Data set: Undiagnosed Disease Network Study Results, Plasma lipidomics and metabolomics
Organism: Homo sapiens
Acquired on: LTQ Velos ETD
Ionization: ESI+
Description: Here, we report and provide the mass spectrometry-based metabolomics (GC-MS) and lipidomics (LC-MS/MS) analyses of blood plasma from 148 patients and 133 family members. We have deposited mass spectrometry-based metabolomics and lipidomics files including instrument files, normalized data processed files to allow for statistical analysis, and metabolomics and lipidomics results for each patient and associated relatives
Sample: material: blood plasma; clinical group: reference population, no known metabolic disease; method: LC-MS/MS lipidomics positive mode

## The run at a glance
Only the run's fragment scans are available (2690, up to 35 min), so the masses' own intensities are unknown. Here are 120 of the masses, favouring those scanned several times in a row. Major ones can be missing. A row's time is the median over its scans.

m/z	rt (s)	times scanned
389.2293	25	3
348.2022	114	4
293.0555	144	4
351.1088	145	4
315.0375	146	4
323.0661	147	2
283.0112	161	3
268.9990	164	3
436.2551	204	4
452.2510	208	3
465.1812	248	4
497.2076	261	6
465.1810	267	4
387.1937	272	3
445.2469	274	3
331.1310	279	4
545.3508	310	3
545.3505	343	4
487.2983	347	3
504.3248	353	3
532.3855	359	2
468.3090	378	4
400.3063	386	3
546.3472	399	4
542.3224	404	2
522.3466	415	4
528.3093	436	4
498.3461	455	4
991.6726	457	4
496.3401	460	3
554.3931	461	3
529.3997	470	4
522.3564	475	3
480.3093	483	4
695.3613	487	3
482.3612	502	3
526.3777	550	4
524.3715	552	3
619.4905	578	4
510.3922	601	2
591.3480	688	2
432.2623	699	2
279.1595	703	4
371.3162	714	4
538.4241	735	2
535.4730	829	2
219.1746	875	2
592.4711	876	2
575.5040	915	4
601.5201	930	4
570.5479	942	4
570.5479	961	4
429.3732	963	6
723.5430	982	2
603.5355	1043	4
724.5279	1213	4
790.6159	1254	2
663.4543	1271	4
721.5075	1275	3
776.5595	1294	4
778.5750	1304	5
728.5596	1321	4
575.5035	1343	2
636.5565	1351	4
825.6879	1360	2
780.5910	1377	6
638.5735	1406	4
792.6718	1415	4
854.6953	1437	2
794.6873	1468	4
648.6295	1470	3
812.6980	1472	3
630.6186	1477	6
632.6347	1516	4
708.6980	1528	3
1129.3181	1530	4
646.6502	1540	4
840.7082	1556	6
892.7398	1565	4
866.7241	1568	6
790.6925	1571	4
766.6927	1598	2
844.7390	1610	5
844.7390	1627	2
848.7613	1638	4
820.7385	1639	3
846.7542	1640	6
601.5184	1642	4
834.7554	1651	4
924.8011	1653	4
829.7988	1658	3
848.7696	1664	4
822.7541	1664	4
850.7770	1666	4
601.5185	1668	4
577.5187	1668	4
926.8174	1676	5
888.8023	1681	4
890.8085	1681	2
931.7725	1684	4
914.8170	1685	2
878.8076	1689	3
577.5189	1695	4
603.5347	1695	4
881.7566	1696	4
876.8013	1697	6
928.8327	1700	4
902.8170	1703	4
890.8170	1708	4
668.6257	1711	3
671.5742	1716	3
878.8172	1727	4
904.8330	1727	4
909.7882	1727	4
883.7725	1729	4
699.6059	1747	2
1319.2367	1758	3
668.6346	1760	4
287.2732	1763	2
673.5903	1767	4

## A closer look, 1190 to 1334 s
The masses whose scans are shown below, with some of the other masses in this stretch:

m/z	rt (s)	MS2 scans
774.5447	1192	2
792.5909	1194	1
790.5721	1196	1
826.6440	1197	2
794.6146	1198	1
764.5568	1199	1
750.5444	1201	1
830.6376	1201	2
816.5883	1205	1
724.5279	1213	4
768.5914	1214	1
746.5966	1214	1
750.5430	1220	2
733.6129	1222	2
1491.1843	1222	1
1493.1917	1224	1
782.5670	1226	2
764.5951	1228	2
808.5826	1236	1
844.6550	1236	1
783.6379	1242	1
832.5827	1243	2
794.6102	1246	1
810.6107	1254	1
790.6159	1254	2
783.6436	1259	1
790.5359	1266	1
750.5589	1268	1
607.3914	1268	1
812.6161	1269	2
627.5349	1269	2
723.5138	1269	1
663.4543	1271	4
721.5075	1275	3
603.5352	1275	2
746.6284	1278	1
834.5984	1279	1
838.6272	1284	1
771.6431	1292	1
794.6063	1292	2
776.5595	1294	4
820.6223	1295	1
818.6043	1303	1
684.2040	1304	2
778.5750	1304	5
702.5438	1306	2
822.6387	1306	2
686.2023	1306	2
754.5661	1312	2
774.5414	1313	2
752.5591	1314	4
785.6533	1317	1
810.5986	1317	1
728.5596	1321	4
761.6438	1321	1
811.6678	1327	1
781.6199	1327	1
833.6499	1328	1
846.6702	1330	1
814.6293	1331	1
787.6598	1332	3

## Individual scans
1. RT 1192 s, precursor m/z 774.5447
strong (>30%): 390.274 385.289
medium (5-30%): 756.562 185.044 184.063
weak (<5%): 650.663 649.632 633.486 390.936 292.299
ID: Ion formula probably C45H77NO7P+. This scan alone may not settle the call.

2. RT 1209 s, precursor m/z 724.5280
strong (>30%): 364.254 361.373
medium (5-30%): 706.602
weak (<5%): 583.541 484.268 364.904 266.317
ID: Ion formula probably C41H75NO7P+. Likely class: Glycerophospholipids.

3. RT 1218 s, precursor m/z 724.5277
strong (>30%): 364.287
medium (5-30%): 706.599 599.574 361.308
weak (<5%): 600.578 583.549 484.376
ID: Ion formula probably C41H75NO7P+. This scan alone may not settle the call.

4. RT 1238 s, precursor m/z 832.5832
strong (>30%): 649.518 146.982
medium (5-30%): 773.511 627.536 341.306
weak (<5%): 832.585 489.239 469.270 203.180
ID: Neutral losses: C3H9N to 773.511. Tentatively the lipid PC 38:4 (C46H84NO8P, [M+Na]+).

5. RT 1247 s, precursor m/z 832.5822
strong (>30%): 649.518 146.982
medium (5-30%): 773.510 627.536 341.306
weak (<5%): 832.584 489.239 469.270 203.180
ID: Neutral losses: C3H9N to 773.510. Tentatively the lipid PC 38:4 (C46H84NO8P, [M+Na]+).

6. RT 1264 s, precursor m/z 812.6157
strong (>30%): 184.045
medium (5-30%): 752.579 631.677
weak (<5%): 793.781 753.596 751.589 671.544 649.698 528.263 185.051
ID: Composition C46H87NO8P+; not identified further. This scan alone may not settle the call.

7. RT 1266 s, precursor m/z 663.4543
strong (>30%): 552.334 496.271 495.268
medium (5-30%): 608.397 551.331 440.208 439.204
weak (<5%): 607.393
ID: [M+H]+ of C42H63O4P, probably Tris(2,4-di-tert-butylphenyl)phosphate, CC(C)(C)c1ccc(OP(=O)(Oc2ccc(C(C)(C)C)cc2C(C)(C)C)Oc2ccc(C(C)(C)C)cc2C(C)(C)C)c(C(C)(C)C)c1.

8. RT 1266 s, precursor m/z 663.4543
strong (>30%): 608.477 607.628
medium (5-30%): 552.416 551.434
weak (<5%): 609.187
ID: Composition C42H64O4P+; not identified further. This scan alone may not settle the call.

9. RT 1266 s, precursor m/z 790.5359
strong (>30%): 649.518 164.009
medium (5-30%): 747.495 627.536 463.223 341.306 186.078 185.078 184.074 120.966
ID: Neutral losses: C2H8NO4P to 649.518. Ion formula probably C43H78NNaO8P+. This ion alone may not settle the call.

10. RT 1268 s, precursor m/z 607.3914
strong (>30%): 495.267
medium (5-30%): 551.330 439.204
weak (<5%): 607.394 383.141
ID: Neutral losses: C4H8 to 551.330. Ion C38H56O4P+, likely [M+H]+ of C38H55O4P; structure open. Likely class: Organic phosphoric acids and derivatives.
Ranked candidates for C38H55O4P [M+H]+:
- CC(C)(C)c1ccc(OP(=O)(Oc2ccc(C(C)(C)C)cc2C(C)(C)C)Oc2ccc(C(C)(C)C)cc2C(C)(C)C)cc1 (in silico) 16%
- (2-tert-butylphenyl) bis(2,4-ditert-butylphenyl) phosphate, CC(C)(C)c1ccc(OP(=O)(Oc2ccccc2C(C)(C)C)Oc2ccc(C(C)(C)C)cc2C(C)(C)C)c(C(C)(C)C)c1 4%
- something else 80%

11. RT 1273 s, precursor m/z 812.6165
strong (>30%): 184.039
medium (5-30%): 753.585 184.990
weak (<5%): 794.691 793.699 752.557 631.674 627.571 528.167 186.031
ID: Probably PC 38:3, C46H86NO8P, as [M+H]+. This scan alone may not settle the call.

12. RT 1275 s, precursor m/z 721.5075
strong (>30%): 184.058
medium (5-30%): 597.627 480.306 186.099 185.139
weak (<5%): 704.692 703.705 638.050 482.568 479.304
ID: Ion formula probably C38H73O12+. This scan alone may not settle the call.

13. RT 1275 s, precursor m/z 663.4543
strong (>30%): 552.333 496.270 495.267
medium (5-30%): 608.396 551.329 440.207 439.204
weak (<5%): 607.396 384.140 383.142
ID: Composition C42H64O4P+; not identified further. This scan alone may not settle the call.

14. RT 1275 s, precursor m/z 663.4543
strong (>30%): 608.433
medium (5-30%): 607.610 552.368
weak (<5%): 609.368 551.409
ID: Composition C42H64O4P+; not identified further. This scan alone may not settle the call.

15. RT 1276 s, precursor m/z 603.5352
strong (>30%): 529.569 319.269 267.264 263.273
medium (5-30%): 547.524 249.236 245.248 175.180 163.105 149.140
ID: Ion formula probably C39H71O4+.

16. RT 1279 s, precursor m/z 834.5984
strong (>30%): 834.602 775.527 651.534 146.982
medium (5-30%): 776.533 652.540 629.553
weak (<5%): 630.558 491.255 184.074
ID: Neutral losses: C3H9N to 775.527. Ion formula probably C46H86NNaO8P+. Likely class: Glycerophospholipids.

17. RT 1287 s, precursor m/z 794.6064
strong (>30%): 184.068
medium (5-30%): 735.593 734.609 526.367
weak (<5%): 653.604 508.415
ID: Ion formula probably C46H85NO7P+. This scan alone may not settle the call. Much of the strong signal is not assigned to this ion.

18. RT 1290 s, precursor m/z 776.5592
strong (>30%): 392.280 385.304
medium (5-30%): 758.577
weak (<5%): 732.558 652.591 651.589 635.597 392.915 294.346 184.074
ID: Tentatively the lipid PE 40:5 (C45H80NO8P, [M+H-H2O]+).

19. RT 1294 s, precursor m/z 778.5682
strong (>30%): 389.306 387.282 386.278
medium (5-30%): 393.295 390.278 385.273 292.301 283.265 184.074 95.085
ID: Ion formula probably C45H79NO7P+. The selected precursor is its M+2 isotope peak.

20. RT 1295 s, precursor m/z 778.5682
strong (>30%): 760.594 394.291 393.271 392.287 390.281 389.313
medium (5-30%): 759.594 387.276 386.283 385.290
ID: Ion formula probably C45H79NO7P+. The selected precursor is its M+2 isotope peak.

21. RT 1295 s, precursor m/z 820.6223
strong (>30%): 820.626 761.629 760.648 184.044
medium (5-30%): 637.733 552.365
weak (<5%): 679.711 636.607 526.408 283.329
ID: Ion formula probably C48H87NO7P+.

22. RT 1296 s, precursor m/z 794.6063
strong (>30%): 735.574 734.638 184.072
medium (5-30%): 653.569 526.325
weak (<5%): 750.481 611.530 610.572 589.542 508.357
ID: Ion formula probably C46H85NO7P+.

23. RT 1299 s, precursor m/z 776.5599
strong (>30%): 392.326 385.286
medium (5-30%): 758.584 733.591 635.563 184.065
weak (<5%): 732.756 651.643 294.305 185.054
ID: Ion formula probably C45H79NO7P+. This scan alone may not settle the call.

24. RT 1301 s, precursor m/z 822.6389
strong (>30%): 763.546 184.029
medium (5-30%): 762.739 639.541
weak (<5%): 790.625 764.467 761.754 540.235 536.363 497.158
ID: Tentatively the lipid PC O-40:5 (C48H88NO7P, [M+H]+). This scan alone may not settle the call.

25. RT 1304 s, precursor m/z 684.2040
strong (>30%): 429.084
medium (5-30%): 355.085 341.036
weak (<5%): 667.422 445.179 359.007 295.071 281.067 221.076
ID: Reads as siloxane background ion. This scan alone may not settle the call.

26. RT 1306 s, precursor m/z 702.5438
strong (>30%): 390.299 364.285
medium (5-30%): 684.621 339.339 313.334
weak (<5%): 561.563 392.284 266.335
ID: Ion formula probably C39H77NO7P+. Likely class: Glycerophospholipids. This scan alone may not settle the call.

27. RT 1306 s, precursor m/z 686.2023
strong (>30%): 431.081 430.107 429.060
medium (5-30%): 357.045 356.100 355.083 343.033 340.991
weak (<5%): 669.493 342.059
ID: Reads as siloxane background ion. This scan alone may not settle the call.

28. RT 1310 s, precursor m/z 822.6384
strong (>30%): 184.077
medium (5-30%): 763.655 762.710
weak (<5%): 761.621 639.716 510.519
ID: Probably PC O-40:5, C48H88NO7P, as [M+H]+. This scan alone may not settle the call.

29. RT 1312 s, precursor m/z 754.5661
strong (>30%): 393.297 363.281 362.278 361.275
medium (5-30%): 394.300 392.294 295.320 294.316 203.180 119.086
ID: Low-mass fragments fit 119.086 C9H11+.

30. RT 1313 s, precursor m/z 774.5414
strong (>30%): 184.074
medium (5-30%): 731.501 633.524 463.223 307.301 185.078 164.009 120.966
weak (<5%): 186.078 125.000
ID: Neutral losses: C2H8NO4P to 633.524. Ion formula probably C43H78NNaO7P+. Likely class: Glycerophospholipids. This scan alone may not settle the call.

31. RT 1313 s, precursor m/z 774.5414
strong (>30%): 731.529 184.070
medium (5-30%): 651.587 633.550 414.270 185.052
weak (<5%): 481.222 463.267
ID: Ion formula probably C43H78NNaO7P+. This scan alone may not settle the call.

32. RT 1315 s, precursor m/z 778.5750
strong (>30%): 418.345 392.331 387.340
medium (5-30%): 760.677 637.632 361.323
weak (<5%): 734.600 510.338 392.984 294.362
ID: Composition C45H81NO7P+; not identified further. Likely class: Glycerophospholipids. This scan alone may not settle the call.

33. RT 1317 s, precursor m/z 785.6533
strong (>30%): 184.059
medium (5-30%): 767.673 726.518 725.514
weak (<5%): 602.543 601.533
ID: Ion formula probably C45H90N2O6P+. This scan alone may not settle the call.

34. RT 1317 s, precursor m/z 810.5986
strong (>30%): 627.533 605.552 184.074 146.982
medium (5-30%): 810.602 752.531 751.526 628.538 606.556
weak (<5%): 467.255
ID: Neutral losses: C3H9N to 751.526. Composition C44H86NNaO8P+; not identified further. This scan alone may not settle the call.

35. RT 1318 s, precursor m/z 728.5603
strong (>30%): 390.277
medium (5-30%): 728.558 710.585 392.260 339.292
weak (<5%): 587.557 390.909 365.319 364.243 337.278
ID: Tentatively the lipid PE O-36:3 (C41H78NO7P, [M+H]+).

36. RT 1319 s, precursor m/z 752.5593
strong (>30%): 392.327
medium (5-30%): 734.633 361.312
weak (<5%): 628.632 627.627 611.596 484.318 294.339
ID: Composition C43H79NO7P+; not identified further. This scan alone may not settle the call.

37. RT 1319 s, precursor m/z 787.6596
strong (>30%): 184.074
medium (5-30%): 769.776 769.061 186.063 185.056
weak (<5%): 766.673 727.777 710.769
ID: Tentatively the lipid SM 40:2;O2 (C45H89N2O6P, [M+H]+). The selected precursor is its M+2 isotope peak.

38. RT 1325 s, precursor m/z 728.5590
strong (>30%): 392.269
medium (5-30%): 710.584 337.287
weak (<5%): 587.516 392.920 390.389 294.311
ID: Ion formula probably C41H79NO7P+. Likely class: Glycerophospholipids. This scan alone may not settle the call.

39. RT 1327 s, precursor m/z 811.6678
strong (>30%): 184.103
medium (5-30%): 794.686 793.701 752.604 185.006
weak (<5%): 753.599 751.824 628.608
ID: Ion formula probably C47H92N2O6P+. This scan alone may not settle the call. Much of the strong signal is not assigned to this ion.

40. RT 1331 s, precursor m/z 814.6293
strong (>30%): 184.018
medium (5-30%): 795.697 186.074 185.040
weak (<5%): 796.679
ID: Ion formula probably C46H89NO8P+. This scan alone may not settle the call. Much of the strong signal is not assigned to this ion.

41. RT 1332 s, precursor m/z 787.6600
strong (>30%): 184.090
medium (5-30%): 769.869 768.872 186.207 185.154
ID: Ion formula probably C45H90N2O6P+. The selected precursor is its M+2 isotope peak.

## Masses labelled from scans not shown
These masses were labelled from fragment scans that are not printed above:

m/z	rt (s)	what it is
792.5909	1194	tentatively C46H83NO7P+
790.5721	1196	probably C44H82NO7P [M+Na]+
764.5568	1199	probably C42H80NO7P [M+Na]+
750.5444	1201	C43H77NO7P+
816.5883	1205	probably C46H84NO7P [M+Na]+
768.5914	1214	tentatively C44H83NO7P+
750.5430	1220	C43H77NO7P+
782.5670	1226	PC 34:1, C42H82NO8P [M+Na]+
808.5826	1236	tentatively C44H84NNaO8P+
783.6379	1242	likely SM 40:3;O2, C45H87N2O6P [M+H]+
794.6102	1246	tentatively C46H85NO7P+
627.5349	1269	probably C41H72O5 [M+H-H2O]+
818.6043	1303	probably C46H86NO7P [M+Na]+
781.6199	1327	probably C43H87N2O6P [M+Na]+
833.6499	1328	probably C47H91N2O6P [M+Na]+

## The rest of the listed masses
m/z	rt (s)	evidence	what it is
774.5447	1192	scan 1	tentatively C45H77NO7P+
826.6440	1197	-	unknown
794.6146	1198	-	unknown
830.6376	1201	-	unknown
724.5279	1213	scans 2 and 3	tentatively C41H75NO7P+
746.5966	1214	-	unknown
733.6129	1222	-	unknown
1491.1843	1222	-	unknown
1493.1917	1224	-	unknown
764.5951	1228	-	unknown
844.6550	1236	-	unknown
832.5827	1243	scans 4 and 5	tentatively PC 38:4, C46H84NO8P [M+Na]+
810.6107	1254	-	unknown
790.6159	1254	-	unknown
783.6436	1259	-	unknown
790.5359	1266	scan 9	tentatively C43H78NNaO8P+
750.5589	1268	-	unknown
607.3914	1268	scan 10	probably C38H55O4P [M+H]+
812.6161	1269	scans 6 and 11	likely PC 38:3, C46H86NO8P [M+H]+
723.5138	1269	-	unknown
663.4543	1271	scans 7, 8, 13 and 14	likely Tris(2,4-di-tert-butylphenyl)phosphate, C42H63O4P [M+H]+, usually a lab contaminant
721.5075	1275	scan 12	tentatively C38H73O12+
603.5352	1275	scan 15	tentatively C39H71O4+
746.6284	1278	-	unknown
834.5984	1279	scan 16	tentatively C46H86NNaO8P+
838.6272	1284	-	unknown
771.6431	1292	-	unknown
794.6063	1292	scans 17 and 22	tentatively C46H85NO7P+ (the spectrum may be mixed)
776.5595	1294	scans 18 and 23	tentatively PE 40:5, C45H80NO8P [M+H-H2O]+
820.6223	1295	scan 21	tentatively C48H87NO7P+
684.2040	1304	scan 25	probably a siloxane background ion
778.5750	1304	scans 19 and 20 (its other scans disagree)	perhaps an isotope peak of C45H79NO7P+
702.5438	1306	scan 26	tentatively C39H77NO7P+
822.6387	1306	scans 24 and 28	likely PC O-40:5, C48H88NO7P [M+H]+
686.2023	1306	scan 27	probably a siloxane background ion
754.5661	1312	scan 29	unknown
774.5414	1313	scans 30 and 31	tentatively C43H78NNaO7P+
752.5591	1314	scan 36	probably C43H79NO7P+
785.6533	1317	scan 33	tentatively C45H90N2O6P+
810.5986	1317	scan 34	probably C44H86NNaO8P+
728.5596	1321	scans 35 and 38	tentatively PE O-36:3, C41H78NO7P [M+H]+
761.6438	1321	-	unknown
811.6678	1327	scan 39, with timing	probably [M+H]+ of the molecule that gives 833.6499 (C47H91N2O6P)
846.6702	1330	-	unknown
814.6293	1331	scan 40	tentatively C46H89NO8P+ (the spectrum may be mixed)
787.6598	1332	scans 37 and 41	perhaps an isotope peak of C45H90N2O6P+

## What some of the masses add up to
- At 1328 s, 2 masses probably come from one molecule, C47H91N2O6P: 833.6499 [M+Na]+ and 811.6678 [M+H]+.